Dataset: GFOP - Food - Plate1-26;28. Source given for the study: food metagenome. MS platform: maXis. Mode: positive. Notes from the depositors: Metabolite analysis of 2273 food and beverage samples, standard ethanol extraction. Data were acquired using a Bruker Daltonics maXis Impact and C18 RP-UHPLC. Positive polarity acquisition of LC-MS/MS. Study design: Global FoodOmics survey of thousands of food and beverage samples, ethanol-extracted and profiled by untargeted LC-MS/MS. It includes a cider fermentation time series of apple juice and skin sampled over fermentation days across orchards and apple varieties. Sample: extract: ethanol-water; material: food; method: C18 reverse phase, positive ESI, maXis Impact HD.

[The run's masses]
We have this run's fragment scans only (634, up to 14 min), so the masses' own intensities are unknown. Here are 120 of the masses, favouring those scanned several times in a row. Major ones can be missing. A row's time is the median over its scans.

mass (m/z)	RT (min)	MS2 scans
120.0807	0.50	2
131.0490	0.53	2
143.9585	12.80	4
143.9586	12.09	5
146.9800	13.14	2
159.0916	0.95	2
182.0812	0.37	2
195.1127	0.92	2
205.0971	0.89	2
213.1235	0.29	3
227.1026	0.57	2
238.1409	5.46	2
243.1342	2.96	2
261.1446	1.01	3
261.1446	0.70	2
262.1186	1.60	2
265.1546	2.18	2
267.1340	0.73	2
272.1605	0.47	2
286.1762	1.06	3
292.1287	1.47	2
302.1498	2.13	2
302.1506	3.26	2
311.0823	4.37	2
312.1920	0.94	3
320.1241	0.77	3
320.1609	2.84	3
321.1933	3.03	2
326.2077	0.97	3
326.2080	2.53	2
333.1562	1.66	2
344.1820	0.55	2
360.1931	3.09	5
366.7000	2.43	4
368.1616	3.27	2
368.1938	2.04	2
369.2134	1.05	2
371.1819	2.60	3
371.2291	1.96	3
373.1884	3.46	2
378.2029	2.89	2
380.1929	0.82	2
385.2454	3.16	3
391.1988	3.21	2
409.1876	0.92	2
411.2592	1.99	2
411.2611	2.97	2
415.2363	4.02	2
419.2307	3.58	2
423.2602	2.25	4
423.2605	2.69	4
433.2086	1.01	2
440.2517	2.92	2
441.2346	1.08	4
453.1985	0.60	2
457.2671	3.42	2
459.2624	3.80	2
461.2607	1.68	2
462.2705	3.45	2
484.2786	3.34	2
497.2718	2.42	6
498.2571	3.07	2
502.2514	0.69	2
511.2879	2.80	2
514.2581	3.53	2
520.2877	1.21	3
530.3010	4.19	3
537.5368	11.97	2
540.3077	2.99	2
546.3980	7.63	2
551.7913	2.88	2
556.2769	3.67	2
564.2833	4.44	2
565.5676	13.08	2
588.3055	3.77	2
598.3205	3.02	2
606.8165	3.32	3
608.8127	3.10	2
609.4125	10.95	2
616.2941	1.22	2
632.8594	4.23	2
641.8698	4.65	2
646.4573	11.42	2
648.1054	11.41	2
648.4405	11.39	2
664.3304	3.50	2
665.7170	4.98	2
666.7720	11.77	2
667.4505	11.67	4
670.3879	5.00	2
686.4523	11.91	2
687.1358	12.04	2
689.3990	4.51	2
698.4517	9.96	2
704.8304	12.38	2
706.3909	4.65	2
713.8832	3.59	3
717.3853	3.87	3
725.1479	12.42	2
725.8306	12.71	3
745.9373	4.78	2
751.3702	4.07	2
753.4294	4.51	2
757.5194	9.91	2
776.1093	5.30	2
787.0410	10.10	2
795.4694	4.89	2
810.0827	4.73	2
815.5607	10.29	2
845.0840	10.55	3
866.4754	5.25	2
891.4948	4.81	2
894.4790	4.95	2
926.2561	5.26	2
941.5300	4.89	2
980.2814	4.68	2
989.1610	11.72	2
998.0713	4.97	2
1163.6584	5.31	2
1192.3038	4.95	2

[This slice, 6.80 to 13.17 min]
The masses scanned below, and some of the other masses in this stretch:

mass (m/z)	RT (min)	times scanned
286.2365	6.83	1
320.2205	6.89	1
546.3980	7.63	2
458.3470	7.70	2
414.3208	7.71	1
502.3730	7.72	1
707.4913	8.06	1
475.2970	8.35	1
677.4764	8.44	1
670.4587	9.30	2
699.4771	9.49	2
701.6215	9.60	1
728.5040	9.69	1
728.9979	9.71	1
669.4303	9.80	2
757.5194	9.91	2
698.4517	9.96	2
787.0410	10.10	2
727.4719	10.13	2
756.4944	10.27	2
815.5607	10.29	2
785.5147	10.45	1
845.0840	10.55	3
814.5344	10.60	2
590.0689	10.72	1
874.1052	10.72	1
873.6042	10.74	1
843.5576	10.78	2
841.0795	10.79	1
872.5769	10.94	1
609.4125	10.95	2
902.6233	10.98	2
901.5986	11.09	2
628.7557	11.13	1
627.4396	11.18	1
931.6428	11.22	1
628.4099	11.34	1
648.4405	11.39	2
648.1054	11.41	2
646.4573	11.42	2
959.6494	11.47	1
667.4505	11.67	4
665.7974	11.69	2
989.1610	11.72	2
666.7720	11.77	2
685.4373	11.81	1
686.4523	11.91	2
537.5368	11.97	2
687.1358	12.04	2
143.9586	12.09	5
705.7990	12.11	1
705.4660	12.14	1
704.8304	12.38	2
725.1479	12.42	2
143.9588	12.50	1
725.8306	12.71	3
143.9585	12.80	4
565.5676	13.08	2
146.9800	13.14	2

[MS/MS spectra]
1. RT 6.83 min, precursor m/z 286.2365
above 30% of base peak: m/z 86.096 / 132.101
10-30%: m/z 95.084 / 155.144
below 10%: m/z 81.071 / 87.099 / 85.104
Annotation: [M+H]+ of C16H31NO3; a weak lead is 2-(decanoylamino)hexanoic acid, CCCCCCCCCC(=O)NC(CCCC)C(=O)O or something close to it. Confidence 0.51. Likely class: Carboxylic acids and derivatives.
Peak assignments:
155.144 C10H19O+ loss of C6H13NO2
132.101 C6H14NO2+ loss of C10H18O
95.084 C7H11+ loss of C9H21NO3
86.096 C5H12N+
81.071 C6H9+

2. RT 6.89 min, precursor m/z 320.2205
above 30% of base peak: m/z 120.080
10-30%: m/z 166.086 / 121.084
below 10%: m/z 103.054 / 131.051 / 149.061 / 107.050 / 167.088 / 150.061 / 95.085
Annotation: [M+H]+, C19H29NO3, CCCCCCCCCC(=O)NC(Cc1ccccc1)C(=O)O, Phe-C10:0 [level 2].
Peak assignments:
166.086 C9H12NO2+ (*NC(Cc1ccccc1)C(=O)O)
149.061 C9H9O2+ (*C(Cc1ccccc1)C(=O)O)
120.080 C8H10N+ phenylalanine immonium
107.050 C7H7O+
103.054 C8H7+
95.085 C7H11+

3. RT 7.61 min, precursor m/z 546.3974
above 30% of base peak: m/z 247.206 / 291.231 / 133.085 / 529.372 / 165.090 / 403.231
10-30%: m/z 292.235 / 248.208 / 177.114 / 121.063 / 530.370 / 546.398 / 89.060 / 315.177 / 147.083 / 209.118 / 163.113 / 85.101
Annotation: [M+NH4]+ of C29H52O8; a weak lead is CCCCCCCCCc1ccc(OCCOCCOCCOCCOCCOCCOCCO)cc1 or something close to it. Confidence 0.51.
Peak assignments:
546.398 C29H56NO8+ (precursor)
530.370 C28H52NO8+ loss of CH4
529.372 C29H53O8+ loss of NH3
403.231 C20H35O8+ loss of C9H21N
315.177 C16H27O6+
291.231 C19H31O2+
247.206 C17H27O+
209.118 C12H17O3+
165.090 C10H13O2+
163.113 C11H15O+
121.063 C8H9O+
85.101 C6H13+
Candidates for C29H52O8 [M+NH4]+, with the chance of each:
CCCCCCCCCc1ccc(OCCOCCOCCOCCOCCOCCOCCO)cc1 0.21
CCCCCCC(C)(C)c1ccc(OCCOCCOCCOCCOCCOCCOCCO)cc1 0.17
none of these 0.62

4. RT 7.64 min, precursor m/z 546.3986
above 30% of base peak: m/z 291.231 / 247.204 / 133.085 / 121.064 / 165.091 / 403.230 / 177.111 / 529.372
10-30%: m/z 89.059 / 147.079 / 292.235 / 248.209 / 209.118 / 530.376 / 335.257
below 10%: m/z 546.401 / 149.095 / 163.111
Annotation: [M+NH4]+ of C29H52O8; a weak lead is CCCCCCCCCc1ccc(OCCOCCOCCOCCOCCOCCOCCO)cc1 or something close to it. Confidence 0.51.
Peak assignments:
546.401 C29H56NO8+ (precursor)
529.372 C29H53O8+ loss of NH3
403.230 C20H35O8+ loss of C9H21N
291.231 C19H31O2+
247.204 C17H27O+
209.118 C12H17O3+
165.091 C10H13O2+
163.111 C11H15O+
149.095 C10H13O+
147.079 C10H11O+
121.064 C8H9O+
Candidates for C29H52O8 [M+NH4]+, with the chance of each:
CCCCCCCCCc1ccc(OCCOCCOCCOCCOCCOCCOCCO)cc1 0.21
CCCCCCC(C)(C)c1ccc(OCCOCCOCCOCCOCCOCCOCCO)cc1 0.17
none of these 0.62

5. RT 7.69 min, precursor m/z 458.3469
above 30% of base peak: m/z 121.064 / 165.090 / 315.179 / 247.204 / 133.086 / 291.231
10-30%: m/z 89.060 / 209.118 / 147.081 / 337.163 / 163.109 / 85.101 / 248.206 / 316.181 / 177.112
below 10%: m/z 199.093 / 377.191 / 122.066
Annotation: [M+NH4]+ of C25H44O6; a weak lead is CCCCCCC(C)(C)c1ccc(OCCOCCOCCOCCOCCO)cc1 or something close to it. Confidence 0.52. Likely class: Benzene and substituted derivatives.
Peak assignments:
315.179 C16H27O6+ loss of C9H21N
247.204 C17H27O+
209.118 C12H17O3+
165.090 C10H13O2+
147.081 C10H11O+
121.064 C8H9O+
85.101 C6H13+
Candidates for C25H44O6 [M+NH4]+, with the chance of each:
CCCCCCC(C)(C)c1ccc(OCCOCCOCCOCCOCCO)cc1 0.43
CCCCCCCCCc1ccc(OCCOCCOCCOCCOCCO)cc1 0.11
CCCCCC(C)(CC)c1ccc(OCCOCCOCCOCCOCCO)cc1 0.04
CCC(C)CCC(CC)c1ccc(OCCOCCOCCOCCOCCO)cc1 0.04
none of these 0.38

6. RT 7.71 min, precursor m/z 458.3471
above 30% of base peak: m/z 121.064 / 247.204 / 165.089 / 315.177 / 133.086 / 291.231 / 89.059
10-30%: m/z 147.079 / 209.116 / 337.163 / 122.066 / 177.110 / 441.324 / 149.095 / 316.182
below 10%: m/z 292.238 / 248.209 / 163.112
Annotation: [M+NH4]+ of C25H44O6; a weak lead is CCCCCCC(C)(C)c1ccc(OCCOCCOCCOCCOCCO)cc1 or something close to it. Confidence 0.52. Likely class: Benzene and substituted derivatives.
Peak assignments:
441.324 C25H45O6+ loss of NH3
315.177 C16H27O6+ loss of C9H21N
247.204 C17H27O+
209.116 C12H17O3+
165.089 C10H13O2+
163.112 C11H15O+
149.095 C10H13O+
147.079 C10H11O+
121.064 C8H9O+
Candidates for C25H44O6 [M+NH4]+, with the chance of each:
CCCCCCC(C)(C)c1ccc(OCCOCCOCCOCCOCCO)cc1 0.43
CCCCCCCCCc1ccc(OCCOCCOCCOCCOCCO)cc1 0.11
CCCCCC(C)(CC)c1ccc(OCCOCCOCCOCCOCCO)cc1 0.04
CCC(C)CCC(CC)c1ccc(OCCOCCOCCOCCOCCO)cc1 0.04
none of these 0.38

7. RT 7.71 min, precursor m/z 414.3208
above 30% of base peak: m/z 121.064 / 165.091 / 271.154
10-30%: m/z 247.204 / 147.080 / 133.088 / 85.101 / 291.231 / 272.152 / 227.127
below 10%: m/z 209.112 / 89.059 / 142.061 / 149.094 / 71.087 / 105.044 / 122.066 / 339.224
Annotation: Likely formula C23H40O5 ([M+NH4]+, ion C23H44NO5+). Confidence 0.95.
Peak assignments:
271.154 C14H23O5+ loss of C9H21N
227.127 C12H19O4+ loss of C11H25NO
165.091 C10H13O2+
147.080 C10H11O+
121.064 C8H9O+
85.101 C6H13+
71.087 C5H11+

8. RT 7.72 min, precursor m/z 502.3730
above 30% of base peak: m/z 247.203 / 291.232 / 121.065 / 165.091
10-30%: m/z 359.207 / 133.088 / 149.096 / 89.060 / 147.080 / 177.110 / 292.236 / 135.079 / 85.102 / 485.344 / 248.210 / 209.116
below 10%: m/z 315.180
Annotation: Ion formula C27H52NO7+; adduct and structure open. Confidence 1.00. Likely class: Benzene and substituted derivatives.
Peak assignments:
485.344 C27H49O7+ loss of NH3
359.207 C18H31O7+ loss of C9H21N
315.180 C16H27O6+ loss of C11H25NO
247.203 C17H27O+
209.116 C12H17O3+
165.091 C10H13O2+
149.096 C10H13O+
147.080 C10H11O+
135.079 C9H11O+
121.065 C8H9O+
85.102 C6H13+

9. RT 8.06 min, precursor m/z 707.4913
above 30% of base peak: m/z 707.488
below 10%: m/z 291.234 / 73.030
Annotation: Likely formula C35H72O12 ([M+Na]+, ion C35H72NaO12+). This ion alone may not settle the call. Confidence 0.70.
Peak assignments:
707.488 C35H72NaO12+ (precursor)
291.234 C19H31O2+
73.030 C3H5O2+

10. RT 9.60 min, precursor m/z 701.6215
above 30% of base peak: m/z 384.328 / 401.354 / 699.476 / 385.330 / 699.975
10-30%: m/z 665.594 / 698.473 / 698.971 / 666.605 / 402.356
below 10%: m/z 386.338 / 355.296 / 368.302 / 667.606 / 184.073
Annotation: Ion formula probably C44H81N2O4+. Confidence 0.67.
Peak assignments:
665.594 C44H77N2O2+ loss of 2 H2O
401.354 C26H45N2O+
384.328 C26H42NO+
Candidates for C44H80N2O4 [M+H]+, with the chance of each:
CCCCCCC(O)CCCCCCCCCCC(=O)NCc1cccc(CNC(=O)CCCCCCCCCCC(O)CCCCCC)c1 0.28
CCCCCCC(O)CCCCCCCCCCC(=O)NCc1ccc(CNC(=O)CCCCCCCCCCC(O)CCCCCC)cc1 0.17
CCCCCCCC(O)CCCCCCCCCC(=O)NCc1cccc(CNC(=O)CCCCCCCCCC(O)CCCCCCC)c1 0.03
none of these 0.52

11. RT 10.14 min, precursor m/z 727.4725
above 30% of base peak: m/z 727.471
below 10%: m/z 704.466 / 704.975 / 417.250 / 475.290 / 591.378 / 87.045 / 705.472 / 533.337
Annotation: Ion formula probably C38H73KO8P+. This ion alone may not settle the call.

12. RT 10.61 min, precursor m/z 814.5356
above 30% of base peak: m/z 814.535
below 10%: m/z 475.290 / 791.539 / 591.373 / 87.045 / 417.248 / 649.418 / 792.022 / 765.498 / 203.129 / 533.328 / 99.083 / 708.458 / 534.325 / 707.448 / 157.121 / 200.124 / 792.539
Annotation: Ion formula probably C47H77NO8P+. A better scan would help confirm this.

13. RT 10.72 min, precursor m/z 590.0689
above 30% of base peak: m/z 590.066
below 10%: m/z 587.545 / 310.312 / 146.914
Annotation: Reads as inorganic or metal-containing ion. A better scan would help confirm this. Confidence 0.76.

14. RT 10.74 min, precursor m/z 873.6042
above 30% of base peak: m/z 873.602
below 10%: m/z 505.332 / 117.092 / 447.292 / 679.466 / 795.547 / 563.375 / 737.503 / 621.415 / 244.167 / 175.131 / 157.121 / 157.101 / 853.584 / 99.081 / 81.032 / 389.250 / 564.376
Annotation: A weak lead: PC 42:9, C50H82NO8P, [M+NH4]+. A better scan would help confirm this. Confidence 0.62.
Peak assignments:
873.602 C50H86N2O8P+ (precursor)
175.131 C9H19O3+
157.121 C9H17O2+
157.101 C12H13+
117.092 C6H13O2+
99.081 C6H11O+
81.032 C5H5O+

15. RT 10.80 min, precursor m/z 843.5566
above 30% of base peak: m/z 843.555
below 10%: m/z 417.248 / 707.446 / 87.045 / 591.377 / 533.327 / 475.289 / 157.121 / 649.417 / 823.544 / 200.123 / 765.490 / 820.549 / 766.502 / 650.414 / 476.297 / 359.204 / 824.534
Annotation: Neutral losses: HF to 823.544. By mass alone: 87.045 C4H7O2+. No formula scored well. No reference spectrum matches.

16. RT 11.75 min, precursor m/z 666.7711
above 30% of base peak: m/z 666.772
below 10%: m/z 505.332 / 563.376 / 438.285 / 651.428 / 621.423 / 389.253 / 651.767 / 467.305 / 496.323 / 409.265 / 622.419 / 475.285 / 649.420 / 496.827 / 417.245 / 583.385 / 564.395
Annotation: Reads as inorganic or metal-containing ion. A better scan would help confirm this. Confidence 0.62.

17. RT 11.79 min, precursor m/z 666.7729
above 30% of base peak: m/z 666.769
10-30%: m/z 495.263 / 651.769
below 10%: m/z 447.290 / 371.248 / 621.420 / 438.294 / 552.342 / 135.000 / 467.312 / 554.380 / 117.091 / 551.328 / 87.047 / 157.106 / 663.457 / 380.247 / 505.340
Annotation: Reads as inorganic or metal-containing ion. A better scan would help confirm this. Confidence 0.69.

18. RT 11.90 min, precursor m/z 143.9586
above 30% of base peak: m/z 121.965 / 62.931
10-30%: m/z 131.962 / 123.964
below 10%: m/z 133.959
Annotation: Reads as inorganic or metal-containing ion. Confidence 0.80.

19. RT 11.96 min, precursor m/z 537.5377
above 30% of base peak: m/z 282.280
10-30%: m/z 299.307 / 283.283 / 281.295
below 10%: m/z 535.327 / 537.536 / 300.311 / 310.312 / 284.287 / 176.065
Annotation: [M+H]+ of C34H68N2O2; a weak lead is N-[2-(hexadecanoylamino)ethyl]hexadecanamide, CCCCCCCCCCCCCCCC(=O)NCCNC(=O)CCCCCCCCCCCCCCC or something close to it. Confidence 0.68. Likely class: Fatty Acyls.
Peak assignments:
537.536 C34H69N2O2+ (precursor)
299.307 C18H39N2O+
282.280 C18H36NO+
281.295 C18H37N2+

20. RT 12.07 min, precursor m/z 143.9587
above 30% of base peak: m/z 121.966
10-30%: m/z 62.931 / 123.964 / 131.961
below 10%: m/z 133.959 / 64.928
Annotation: Reads as inorganic or metal-containing ion. Confidence 0.80.

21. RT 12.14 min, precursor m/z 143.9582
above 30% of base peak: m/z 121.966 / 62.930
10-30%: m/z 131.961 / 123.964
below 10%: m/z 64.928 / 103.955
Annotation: Reads as inorganic or metal-containing ion. Confidence 0.80.

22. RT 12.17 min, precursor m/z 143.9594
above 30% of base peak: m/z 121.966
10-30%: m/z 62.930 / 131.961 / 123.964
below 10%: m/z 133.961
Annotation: Reads as inorganic or metal-containing ion. Confidence 0.80.

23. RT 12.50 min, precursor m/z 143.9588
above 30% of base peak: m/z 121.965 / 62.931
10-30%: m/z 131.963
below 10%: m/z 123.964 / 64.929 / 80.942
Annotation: Reads as inorganic or metal-containing ion. Confidence 0.80.

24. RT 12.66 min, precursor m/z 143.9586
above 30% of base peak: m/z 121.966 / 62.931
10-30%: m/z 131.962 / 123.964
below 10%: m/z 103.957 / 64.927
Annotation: Reads as inorganic or metal-containing ion. Confidence 0.80.

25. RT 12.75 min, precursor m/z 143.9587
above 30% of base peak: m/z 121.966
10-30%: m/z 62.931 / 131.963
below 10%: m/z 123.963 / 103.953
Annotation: Reads as inorganic or metal-containing ion. Confidence 0.80.

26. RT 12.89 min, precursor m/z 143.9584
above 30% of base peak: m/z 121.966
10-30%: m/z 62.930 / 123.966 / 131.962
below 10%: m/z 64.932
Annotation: Reads as inorganic or metal-containing ion. Confidence 0.80.

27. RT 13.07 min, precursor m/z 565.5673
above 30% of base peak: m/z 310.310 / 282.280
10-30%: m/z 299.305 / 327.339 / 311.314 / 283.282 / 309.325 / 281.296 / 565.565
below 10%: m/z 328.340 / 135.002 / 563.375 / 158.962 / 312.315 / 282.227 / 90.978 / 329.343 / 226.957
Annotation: [M+H]+ of C36H72N2O2; a weak lead is N-[2-(hexadecanoylamino)ethyl]octadecanamide, CCCCCCCCCCCCCCCCCC(=O)NCCNC(=O)CCCCCCCCCCCCCCC or something close to it. Confidence 0.64. Likely class: Fatty Acyls.
Peak assignments:
565.565 C36H73N2O2+ (precursor)
327.339 C20H43N2O+
310.310 C20H40NO+
309.325 C20H41N2+
299.305 C18H39N2O+
282.280 C18H36NO+
281.296 C18H37N2+

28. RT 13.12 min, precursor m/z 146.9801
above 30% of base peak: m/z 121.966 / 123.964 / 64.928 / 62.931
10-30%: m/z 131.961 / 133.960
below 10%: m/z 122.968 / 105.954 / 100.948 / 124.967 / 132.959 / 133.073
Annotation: Reads as inorganic or metal-containing ion. Confidence 0.80.

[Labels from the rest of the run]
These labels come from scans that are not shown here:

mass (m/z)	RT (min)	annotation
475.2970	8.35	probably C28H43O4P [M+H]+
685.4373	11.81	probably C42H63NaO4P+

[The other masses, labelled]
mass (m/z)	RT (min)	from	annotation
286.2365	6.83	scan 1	tentatively 2-(decanoylamino)hexanoic acid or an isomer, C16H31NO3 [M+H]+
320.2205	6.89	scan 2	putatively Phe-C10:0, C19H29NO3 [M+H]+
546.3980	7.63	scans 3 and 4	tentatively CCCCCCCCCc1ccc(OCCOCCOCCOCCOCCOCCOCCO)cc1 or an isomer, C29H52O8 [M+NH4]+, usually a lab contaminant
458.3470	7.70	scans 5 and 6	tentatively CCCCCCC(C)(C)c1ccc(OCCOCCOCCOCCOCCO)cc1 or an isomer, C25H44O6 [M+NH4]+, usually a lab contaminant
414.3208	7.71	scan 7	probably C23H40O5 [M+NH4]+
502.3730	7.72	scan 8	C27H52NO7+
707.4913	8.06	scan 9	probably C35H72O12 [M+Na]+
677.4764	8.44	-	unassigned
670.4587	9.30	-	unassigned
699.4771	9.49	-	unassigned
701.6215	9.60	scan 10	tentatively C44H81N2O4+
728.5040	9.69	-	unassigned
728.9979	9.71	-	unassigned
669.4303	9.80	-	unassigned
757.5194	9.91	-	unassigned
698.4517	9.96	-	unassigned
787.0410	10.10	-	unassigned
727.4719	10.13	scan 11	tentatively C38H73KO8P+
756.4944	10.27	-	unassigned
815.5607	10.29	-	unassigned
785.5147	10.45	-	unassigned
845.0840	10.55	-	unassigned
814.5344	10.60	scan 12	tentatively C47H77NO8P+
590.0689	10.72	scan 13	probably an inorganic or metal-containing ion
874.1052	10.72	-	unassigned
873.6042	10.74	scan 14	tentatively PC 42:9, C50H82NO8P [M+NH4]+
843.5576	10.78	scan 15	unassigned
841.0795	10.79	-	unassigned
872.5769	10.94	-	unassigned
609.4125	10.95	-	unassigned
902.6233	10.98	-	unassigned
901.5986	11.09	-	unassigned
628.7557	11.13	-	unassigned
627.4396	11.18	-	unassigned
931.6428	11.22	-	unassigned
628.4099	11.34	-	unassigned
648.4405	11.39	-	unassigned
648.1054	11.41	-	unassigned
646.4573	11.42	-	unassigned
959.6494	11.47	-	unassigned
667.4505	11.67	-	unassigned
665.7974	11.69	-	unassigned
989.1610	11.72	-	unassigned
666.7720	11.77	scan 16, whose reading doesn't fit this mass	unassigned
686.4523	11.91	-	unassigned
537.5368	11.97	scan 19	tentatively N-[2-(hexadecanoylamino)ethyl]hexadecanamide or an isomer, C34H68N2O2 [M+H]+, usually a lab contaminant
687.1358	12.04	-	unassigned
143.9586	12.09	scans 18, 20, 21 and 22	probably an inorganic or metal-containing ion
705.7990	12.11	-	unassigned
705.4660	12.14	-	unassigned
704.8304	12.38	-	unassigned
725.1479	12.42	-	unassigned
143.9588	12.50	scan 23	probably an inorganic or metal-containing ion
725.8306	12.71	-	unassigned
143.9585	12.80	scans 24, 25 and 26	probably an inorganic or metal-containing ion
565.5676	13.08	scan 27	tentatively N-[2-(hexadecanoylamino)ethyl]octadecanamide or an isomer, C36H72N2O2 [M+H]+, usually a lab contaminant
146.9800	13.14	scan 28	probably an inorganic or metal-containing ion